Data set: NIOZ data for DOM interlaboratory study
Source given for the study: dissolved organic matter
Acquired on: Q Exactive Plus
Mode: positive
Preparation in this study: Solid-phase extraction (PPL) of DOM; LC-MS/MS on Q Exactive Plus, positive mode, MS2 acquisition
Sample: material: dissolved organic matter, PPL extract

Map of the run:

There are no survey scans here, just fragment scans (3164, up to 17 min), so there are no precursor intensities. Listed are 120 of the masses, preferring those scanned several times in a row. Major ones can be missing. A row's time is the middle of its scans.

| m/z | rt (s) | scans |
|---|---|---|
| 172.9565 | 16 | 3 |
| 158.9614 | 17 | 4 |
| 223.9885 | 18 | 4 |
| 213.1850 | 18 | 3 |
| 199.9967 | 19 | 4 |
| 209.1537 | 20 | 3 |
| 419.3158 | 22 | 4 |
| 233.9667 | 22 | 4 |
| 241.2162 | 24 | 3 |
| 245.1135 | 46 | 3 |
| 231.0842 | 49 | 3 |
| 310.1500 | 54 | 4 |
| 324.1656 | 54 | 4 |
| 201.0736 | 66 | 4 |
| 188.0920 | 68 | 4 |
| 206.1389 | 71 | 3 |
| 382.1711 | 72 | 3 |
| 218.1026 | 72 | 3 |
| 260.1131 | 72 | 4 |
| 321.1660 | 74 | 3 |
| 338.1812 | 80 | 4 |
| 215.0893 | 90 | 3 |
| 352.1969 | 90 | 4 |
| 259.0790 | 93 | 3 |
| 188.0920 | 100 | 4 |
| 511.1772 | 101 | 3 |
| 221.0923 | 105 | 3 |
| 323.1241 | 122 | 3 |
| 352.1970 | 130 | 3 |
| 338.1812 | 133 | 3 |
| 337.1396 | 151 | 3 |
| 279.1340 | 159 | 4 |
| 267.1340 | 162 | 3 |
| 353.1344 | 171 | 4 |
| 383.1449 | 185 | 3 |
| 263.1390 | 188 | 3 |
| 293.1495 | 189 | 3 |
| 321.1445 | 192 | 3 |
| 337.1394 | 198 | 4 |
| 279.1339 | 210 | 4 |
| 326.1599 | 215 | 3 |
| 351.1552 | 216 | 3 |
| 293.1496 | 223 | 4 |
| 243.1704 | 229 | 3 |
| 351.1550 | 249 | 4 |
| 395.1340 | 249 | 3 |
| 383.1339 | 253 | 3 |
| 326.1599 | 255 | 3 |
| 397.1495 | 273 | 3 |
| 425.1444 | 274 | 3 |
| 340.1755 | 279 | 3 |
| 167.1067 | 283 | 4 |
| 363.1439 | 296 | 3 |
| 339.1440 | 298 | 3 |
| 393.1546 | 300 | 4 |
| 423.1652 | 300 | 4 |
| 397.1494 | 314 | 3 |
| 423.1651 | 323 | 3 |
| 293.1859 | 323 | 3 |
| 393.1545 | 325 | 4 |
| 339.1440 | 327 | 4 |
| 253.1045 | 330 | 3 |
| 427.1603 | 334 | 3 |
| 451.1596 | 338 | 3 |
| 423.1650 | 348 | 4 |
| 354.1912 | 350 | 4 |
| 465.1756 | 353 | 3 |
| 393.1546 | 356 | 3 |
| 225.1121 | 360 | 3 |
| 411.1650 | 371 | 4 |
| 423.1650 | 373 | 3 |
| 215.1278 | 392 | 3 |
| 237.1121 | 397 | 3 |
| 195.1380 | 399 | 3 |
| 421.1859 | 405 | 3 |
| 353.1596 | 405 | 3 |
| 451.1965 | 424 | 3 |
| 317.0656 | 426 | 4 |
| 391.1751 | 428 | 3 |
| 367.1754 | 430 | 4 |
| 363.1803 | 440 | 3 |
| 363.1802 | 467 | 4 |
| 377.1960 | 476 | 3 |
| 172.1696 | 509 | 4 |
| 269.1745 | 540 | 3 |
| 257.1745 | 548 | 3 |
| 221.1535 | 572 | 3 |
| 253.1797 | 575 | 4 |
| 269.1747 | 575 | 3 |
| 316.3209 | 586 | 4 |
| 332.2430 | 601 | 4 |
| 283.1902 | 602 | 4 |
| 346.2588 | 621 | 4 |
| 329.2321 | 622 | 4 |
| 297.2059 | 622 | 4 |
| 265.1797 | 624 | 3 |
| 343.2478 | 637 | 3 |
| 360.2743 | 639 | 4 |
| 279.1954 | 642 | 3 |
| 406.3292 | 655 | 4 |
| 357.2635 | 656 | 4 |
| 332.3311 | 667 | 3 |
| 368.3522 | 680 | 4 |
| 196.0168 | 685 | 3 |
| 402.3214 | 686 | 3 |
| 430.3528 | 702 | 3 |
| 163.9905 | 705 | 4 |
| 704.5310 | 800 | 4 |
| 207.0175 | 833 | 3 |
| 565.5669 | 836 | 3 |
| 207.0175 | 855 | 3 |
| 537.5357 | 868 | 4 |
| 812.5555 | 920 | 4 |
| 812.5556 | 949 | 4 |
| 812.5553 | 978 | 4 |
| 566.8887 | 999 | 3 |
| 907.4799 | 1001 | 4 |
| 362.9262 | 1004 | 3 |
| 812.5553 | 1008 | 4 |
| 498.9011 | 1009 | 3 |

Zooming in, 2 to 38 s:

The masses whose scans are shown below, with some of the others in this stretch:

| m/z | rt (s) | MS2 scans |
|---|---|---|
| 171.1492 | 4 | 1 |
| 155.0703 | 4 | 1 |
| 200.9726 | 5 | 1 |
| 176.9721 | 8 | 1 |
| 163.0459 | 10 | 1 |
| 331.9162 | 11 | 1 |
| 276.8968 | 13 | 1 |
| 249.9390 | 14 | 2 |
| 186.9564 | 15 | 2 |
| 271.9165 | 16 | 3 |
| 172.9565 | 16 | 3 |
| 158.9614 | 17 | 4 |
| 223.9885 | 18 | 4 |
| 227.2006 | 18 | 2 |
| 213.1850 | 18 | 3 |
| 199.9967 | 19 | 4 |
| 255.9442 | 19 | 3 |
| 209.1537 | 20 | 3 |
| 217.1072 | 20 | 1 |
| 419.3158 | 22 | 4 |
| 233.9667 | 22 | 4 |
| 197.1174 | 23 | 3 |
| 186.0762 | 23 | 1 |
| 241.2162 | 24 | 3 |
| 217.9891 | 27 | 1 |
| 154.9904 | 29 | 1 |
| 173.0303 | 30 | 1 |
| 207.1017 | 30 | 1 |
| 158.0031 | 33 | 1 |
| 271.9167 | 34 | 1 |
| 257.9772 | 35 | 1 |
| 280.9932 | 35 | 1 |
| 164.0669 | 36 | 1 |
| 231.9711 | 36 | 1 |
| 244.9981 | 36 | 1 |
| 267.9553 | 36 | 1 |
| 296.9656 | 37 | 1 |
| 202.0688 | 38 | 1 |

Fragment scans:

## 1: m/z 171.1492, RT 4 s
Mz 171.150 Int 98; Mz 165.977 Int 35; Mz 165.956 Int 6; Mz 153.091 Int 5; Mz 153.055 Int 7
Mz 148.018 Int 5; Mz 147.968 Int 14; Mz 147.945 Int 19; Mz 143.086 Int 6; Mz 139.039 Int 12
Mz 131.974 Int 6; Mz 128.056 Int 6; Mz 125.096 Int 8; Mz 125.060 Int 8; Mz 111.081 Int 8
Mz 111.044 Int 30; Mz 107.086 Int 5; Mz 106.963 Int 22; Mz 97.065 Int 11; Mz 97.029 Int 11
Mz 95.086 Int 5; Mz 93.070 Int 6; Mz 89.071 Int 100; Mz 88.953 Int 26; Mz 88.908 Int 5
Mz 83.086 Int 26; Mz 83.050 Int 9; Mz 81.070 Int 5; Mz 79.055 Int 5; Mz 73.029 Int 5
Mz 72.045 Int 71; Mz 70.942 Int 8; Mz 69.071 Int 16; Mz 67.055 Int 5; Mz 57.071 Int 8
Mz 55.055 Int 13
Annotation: Ion C9H19N2O+, likely [M+H]+ of C9H18N2O; structure open.
Annotated peaks:
- 55.055: C4H7+
- 57.071: C4H9+
- 67.055: C5H7+
- 69.071: C5H9+
- 72.045: C3H6NO+
- 79.055: C6H7+
- 81.070: C6H9+
- 83.050: C5H7O+
- 83.086: C6H11+
- 89.071: C3H9N2O+
- 93.070: C7H9+
- 95.086: C7H11+
- 97.065: C6H9O+
- 107.086: C8H11+
- 111.081: C7H11O+
- 125.096: C8H13O+
- 171.150: precursor

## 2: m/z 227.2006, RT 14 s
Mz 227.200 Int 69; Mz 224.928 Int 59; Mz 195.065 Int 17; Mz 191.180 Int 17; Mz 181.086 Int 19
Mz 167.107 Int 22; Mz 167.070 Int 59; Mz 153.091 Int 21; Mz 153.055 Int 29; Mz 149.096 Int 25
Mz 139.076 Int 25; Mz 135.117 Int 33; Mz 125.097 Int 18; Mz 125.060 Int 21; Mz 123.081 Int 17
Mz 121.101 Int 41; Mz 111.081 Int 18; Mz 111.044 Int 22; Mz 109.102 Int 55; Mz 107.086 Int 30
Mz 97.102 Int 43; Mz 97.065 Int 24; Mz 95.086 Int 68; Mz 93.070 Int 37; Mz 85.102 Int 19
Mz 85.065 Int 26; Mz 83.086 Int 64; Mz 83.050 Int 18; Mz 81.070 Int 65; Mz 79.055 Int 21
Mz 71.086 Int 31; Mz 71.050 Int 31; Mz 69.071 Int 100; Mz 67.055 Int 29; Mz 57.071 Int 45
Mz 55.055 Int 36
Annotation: Ion C14H27O2+, likely [M+H]+ of C14H26O2; structure open.
Annotated peaks:
- 55.055: C4H7+
- 57.071: C4H9+
- 67.055: C5H7+
- 69.071: C5H9+
- 71.050: C4H7O+
- 71.086: C5H11+
- 79.055: C6H7+
- 81.070: C6H9+
- 83.050: C5H7O+
- 83.086: C6H11+
- 85.065: C5H9O+
- 85.102: C6H13+
- 93.070: C7H9+
- 95.086: C7H11+
- 97.065: C6H9O+
- 97.102: C7H13+
- 107.086: C8H11+
- 109.102: C8H13+
- 111.081: C7H11O+
- 121.101: C9H13+
- 123.081: C8H11O+
- 125.097: C8H13O+
- 191.180: C14H23+
- 227.200: precursor

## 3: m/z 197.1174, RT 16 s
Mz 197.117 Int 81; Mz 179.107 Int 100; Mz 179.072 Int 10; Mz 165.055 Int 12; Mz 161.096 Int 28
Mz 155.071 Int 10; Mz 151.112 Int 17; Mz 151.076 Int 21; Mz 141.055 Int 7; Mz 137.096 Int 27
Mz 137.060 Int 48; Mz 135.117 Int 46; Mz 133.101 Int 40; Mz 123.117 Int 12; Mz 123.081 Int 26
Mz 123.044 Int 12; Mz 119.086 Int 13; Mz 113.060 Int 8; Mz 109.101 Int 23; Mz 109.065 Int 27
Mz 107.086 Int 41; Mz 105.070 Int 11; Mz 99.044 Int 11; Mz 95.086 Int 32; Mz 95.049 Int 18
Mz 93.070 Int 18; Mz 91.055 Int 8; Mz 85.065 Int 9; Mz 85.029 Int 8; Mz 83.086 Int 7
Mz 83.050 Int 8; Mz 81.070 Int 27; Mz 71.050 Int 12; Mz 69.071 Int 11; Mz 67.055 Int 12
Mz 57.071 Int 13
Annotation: Ion C11H17O3+, likely [M+H]+ of C11H16O3; structure open.
Chance of each structure for C11H16O3 [M+H]+:
- 0.30 Loliolide, CC1(C)CC(O)CC2(C)OC(=O)C=C12
- 0.70 something else
Annotated peaks:
- 57.071: C4H9+
- 67.055: C5H7+
- 69.071: C5H9+
- 71.050: C4H7O+
- 81.070: C6H9+
- 83.050: C5H7O+
- 83.086: C6H11+
- 85.029: C4H5O2+
- 85.065: C5H9O+
- 91.055: C7H7+
- 93.070: C7H9+
- 95.049: C6H7O+
- 95.086: C7H11+
- 99.044: C5H7O2+
- 105.070: C8H9+
- 107.086: C8H11+
- 109.065: C7H9O+
- 109.101: C8H13+
- 113.060: C6H9O2+
- 119.086: C9H11+
- 123.044: C7H7O2+
- 123.081: C8H11O+
- 123.117: C9H15+
- 133.101: C10H13+
- 135.117: C10H15+
- 137.060: C8H9O2+
- 137.096: C9H13O+
- 141.055: C7H9O3+
- 151.076: C9H11O2+
- 151.112: C10H15O+
- 155.071: C8H11O3+
- 161.096: C11H13O+
- 179.107: C11H15O2+
- 197.117: precursor

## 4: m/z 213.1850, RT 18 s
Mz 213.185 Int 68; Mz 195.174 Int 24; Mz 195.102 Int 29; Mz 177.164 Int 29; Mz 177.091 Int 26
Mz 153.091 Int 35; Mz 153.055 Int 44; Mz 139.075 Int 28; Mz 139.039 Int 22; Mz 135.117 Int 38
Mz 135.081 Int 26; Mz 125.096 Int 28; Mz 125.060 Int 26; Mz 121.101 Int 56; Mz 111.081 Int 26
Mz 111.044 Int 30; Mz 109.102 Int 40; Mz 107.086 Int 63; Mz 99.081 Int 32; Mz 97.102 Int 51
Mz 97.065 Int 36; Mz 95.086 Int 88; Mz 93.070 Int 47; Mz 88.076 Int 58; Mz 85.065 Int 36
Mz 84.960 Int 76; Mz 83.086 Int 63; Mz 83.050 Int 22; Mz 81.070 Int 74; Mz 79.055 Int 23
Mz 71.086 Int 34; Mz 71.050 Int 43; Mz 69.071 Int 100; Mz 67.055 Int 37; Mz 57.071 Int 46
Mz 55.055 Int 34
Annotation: Ion C13H25O2+, likely [M+H]+ of C13H24O2; structure open.
Annotated peaks:
- 55.055: C4H7+
- 57.071: C4H9+
- 67.055: C5H7+
- 69.071: C5H9+
- 71.050: C4H7O+
- 71.086: C5H11+
- 79.055: C6H7+
- 81.070: C6H9+
- 83.050: C5H7O+
- 83.086: C6H11+
- 85.065: C5H9O+
- 93.070: C7H9+
- 95.086: C7H11+
- 97.065: C6H9O+
- 97.102: C7H13+
- 99.081: C6H11O+
- 107.086: C8H11+
- 109.102: C8H13+
- 111.081: C7H11O+
- 125.096: C8H13O+
- 135.117: C10H15+
- 177.164: C13H21+
- 195.174: C13H23O+
- 213.185: precursor

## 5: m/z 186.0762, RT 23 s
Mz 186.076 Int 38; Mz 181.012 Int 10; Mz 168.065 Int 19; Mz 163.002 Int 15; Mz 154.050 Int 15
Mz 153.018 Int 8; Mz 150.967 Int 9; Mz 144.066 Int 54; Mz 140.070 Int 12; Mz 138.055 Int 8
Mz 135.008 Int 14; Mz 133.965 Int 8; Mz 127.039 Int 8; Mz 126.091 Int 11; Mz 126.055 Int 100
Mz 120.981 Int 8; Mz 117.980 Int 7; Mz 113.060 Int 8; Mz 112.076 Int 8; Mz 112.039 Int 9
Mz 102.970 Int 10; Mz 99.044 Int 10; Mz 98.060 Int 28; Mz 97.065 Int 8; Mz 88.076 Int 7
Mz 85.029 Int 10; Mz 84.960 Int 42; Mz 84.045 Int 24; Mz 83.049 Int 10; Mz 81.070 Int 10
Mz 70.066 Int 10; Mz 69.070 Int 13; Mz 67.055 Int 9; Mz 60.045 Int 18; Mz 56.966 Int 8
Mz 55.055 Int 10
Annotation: Ion formula C8H12NO4+; adduct and structure open.
Annotated peaks:
- 55.055: C4H7+
- 60.045: C2H6NO+
- 67.055: C5H7+
- 69.070: C5H9+
- 70.066: C4H8N+
- 81.070: C6H9+
- 83.049: C5H7O+
- 84.045: C4H6NO+
- 85.029: C4H5O2+
- 88.076: C4H10NO+
- 97.065: C6H9O+
- 98.060: C5H8NO+
- 99.044: C5H7O2+
- 112.039: C5H6NO2+
- 112.076: C6H10NO+
- 113.060: C6H9O2+
- 126.055: C6H8NO2+
- 127.039: C6H7O3+
- 138.055: C7H8NO2+
- 140.070: C7H10NO2+
- 144.066: C6H10NO3+
- 154.050: C7H8NO3+
- 186.076: precursor

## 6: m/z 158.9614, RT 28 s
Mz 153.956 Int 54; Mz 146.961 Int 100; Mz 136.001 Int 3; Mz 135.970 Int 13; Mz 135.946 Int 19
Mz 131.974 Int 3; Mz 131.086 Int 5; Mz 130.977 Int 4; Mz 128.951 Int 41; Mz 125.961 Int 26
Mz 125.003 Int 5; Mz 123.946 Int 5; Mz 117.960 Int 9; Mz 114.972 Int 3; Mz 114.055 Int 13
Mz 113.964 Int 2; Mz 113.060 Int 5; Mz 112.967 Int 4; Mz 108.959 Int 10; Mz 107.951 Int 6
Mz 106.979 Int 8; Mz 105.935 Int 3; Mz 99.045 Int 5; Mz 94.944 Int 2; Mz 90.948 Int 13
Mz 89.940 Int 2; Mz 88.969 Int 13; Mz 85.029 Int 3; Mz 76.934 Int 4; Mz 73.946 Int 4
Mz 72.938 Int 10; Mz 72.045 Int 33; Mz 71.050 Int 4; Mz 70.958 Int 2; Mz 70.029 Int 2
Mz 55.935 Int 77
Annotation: Reads as salt cluster ion.

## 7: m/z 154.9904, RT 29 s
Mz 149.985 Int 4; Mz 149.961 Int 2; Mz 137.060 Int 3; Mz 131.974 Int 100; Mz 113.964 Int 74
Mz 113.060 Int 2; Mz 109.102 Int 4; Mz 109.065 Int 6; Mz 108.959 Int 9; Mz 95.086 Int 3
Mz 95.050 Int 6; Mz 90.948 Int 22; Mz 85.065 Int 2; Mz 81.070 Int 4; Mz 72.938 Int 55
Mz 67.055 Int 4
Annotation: Reads as inorganic or metal-containing ion.

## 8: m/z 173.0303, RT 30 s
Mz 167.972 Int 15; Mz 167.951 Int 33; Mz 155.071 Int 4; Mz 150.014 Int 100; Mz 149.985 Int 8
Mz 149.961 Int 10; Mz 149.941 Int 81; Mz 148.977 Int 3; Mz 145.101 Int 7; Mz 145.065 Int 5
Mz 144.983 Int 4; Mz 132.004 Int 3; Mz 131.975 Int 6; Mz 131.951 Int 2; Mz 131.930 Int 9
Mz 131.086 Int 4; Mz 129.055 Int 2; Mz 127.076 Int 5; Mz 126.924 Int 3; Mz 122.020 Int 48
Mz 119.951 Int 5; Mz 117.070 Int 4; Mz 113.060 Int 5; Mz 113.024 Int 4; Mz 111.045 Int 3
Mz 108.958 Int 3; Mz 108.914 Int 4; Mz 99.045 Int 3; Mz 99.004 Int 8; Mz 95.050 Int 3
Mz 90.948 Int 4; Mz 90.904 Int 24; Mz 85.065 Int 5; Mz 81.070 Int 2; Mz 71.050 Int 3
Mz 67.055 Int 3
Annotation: Formula: undetermined. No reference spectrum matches.

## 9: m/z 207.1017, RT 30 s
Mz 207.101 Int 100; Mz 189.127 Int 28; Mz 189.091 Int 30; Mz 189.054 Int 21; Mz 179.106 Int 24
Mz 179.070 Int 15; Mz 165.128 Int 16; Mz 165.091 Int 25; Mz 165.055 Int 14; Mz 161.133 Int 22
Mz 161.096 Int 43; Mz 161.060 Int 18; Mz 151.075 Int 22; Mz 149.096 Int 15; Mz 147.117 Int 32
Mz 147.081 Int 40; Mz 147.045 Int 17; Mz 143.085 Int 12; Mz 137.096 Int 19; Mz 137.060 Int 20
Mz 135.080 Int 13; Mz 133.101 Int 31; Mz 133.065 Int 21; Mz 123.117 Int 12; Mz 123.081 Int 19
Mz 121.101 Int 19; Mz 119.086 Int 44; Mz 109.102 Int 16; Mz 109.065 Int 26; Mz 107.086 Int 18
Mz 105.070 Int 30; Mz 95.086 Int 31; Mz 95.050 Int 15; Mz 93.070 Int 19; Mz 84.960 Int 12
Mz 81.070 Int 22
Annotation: Ion formula C12H15O3+; adduct and structure open.
Annotated peaks:
- 81.070: C6H9+
- 93.070: C7H9+
- 95.050: C6H7O+
- 95.086: C7H11+
- 105.070: C8H9+
- 107.086: C8H11+
- 109.065: C7H9O+
- 109.102: C8H13+
- 119.086: C9H11+
- 121.101: C9H13+
- 123.081: C8H11O+
- 123.117: C9H15+
- 133.065: C9H9O+
- 133.101: C10H13+
- 135.080: C9H11O+
- 137.060: C8H9O2+
- 137.096: C9H13O+
- 143.085: C11H11+
- 147.045: C9H7O2+
- 147.081: C10H11O+
- 149.096: C10H13O+
- 151.075: C9H11O2+
- 161.060: C10H9O2+
- 161.096: C11H13O+
- 165.055: C9H9O3+
- 165.091: C10H13O2+
- 179.070: C10H11O3+
- 179.106: C11H15O2+
- 189.091: C12H13O2+
- 207.101: precursor

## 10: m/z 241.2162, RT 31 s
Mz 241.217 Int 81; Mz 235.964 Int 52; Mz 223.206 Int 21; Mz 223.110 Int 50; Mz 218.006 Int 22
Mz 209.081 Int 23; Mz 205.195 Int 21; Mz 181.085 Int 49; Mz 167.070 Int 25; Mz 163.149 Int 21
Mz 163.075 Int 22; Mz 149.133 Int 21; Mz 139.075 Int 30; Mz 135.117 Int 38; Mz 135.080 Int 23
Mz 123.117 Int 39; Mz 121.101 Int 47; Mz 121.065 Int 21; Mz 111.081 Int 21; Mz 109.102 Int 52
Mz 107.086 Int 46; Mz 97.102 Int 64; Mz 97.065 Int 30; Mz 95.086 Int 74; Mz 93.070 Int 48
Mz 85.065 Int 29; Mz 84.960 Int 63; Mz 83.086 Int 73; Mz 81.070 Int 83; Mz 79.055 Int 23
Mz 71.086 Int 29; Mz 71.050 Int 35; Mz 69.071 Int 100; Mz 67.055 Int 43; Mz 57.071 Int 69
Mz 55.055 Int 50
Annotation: Ion formula C15H29O2+; adduct and structure open.
Annotated peaks:
- 55.055: C4H7+
- 57.071: C4H9+
- 67.055: C5H7+
- 69.071: C5H9+
- 71.050: C4H7O+
- 71.086: C5H11+
- 79.055: C6H7+
- 81.070: C6H9+
- 83.086: C6H11+
- 85.065: C5H9O+
- 93.070: C7H9+
- 95.086: C7H11+
- 97.065: C6H9O+
- 97.102: C7H13+
- 107.086: C8H11+
- 109.102: C8H13+
- 111.081: C7H11O+
- 121.101: C9H13+
- 123.117: C9H15+
- 163.149: C12H19+
- 205.195: C15H25+
- 223.206: C15H27O+
- 241.217: precursor

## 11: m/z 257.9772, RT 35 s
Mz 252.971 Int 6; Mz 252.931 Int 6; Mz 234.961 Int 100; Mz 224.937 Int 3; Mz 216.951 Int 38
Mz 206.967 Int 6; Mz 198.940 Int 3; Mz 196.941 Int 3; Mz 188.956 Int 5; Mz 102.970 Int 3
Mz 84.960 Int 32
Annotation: Reads as inorganic or metal-containing ion.

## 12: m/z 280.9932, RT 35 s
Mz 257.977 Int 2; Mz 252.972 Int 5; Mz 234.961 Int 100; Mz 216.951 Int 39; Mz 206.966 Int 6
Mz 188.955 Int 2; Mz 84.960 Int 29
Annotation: Reads as inorganic or metal-containing ion.

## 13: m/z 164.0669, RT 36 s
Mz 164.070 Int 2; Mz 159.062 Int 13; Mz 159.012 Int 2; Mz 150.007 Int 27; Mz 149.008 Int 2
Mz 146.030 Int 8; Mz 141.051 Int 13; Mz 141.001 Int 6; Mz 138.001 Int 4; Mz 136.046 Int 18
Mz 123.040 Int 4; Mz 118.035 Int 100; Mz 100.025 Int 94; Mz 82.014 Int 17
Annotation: Likely magnesium adduct ion: MgC6H10N3O+.

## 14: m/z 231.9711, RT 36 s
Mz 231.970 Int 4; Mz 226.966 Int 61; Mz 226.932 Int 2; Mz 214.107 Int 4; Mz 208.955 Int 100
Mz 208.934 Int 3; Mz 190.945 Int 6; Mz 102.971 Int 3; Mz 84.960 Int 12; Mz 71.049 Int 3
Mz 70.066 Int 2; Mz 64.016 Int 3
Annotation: Reads as inorganic or metal-containing ion.

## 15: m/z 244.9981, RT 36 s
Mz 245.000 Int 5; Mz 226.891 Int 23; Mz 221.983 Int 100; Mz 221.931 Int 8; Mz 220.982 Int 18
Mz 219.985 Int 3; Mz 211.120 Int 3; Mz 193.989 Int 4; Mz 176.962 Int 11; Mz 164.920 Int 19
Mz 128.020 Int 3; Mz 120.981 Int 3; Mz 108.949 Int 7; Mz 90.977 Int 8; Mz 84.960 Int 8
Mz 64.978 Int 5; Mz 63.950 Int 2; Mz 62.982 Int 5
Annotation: Reads as inorganic or metal-containing ion.

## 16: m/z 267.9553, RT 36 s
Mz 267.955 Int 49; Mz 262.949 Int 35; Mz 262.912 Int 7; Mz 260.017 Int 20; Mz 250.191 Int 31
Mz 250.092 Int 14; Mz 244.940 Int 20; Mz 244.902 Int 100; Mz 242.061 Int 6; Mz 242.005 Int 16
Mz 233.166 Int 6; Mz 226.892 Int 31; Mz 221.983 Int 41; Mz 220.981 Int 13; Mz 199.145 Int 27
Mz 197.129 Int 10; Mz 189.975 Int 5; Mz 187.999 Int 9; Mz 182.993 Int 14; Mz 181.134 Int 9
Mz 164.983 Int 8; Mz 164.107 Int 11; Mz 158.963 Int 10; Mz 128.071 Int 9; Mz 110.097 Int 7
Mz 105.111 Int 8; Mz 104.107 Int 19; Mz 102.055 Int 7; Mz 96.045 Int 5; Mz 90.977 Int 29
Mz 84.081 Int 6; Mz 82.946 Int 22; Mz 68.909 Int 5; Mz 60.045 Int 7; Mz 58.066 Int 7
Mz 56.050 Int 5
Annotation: Small ions: 58.066 C3H8N+. Formula: undetermined. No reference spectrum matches.

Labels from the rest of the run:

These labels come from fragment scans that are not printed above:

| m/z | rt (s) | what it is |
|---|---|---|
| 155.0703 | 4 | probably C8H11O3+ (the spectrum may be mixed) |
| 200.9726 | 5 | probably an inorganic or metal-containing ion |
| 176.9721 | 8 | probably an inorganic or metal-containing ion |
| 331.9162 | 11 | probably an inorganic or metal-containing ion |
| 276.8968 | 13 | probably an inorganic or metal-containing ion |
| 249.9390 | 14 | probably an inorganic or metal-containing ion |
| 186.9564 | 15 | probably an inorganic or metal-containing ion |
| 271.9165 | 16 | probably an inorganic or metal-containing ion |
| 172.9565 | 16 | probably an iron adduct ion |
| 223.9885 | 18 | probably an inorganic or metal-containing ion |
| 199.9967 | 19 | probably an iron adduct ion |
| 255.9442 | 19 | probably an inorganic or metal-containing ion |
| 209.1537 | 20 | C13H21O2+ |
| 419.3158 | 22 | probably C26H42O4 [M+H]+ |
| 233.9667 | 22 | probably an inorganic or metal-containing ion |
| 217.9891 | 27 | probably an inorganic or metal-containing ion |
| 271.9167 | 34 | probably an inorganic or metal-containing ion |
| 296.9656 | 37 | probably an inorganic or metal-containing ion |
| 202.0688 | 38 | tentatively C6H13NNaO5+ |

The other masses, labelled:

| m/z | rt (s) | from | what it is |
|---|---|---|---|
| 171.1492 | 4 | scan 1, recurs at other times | probably C9H18N2O [M+H]+ (perhaps background, or a peak's tail) |
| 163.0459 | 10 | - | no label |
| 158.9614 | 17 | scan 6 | probably a salt cluster ion |
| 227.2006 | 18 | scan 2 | probably C14H26O2 [M+H]+ |
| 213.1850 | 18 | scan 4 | probably C13H24O2 [M+H]+ |
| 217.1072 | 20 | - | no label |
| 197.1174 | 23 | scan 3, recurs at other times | probably C11H16O3 [M+H]+ (perhaps background, or a peak's tail) |
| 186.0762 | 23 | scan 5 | C8H12NO4+ |
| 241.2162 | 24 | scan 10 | C15H29O2+ |
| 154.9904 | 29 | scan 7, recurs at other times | probably an inorganic or metal-containing ion (perhaps background, or a peak's tail) |
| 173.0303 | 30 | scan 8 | no label |
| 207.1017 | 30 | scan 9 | C12H15O3+ |
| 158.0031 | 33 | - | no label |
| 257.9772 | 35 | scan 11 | probably an inorganic or metal-containing ion |
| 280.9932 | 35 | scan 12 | probably an inorganic or metal-containing ion |
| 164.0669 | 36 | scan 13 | probably a magnesium adduct ion |
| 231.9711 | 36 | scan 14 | probably an inorganic or metal-containing ion |
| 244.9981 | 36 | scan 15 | probably an inorganic or metal-containing ion |
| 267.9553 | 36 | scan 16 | no label |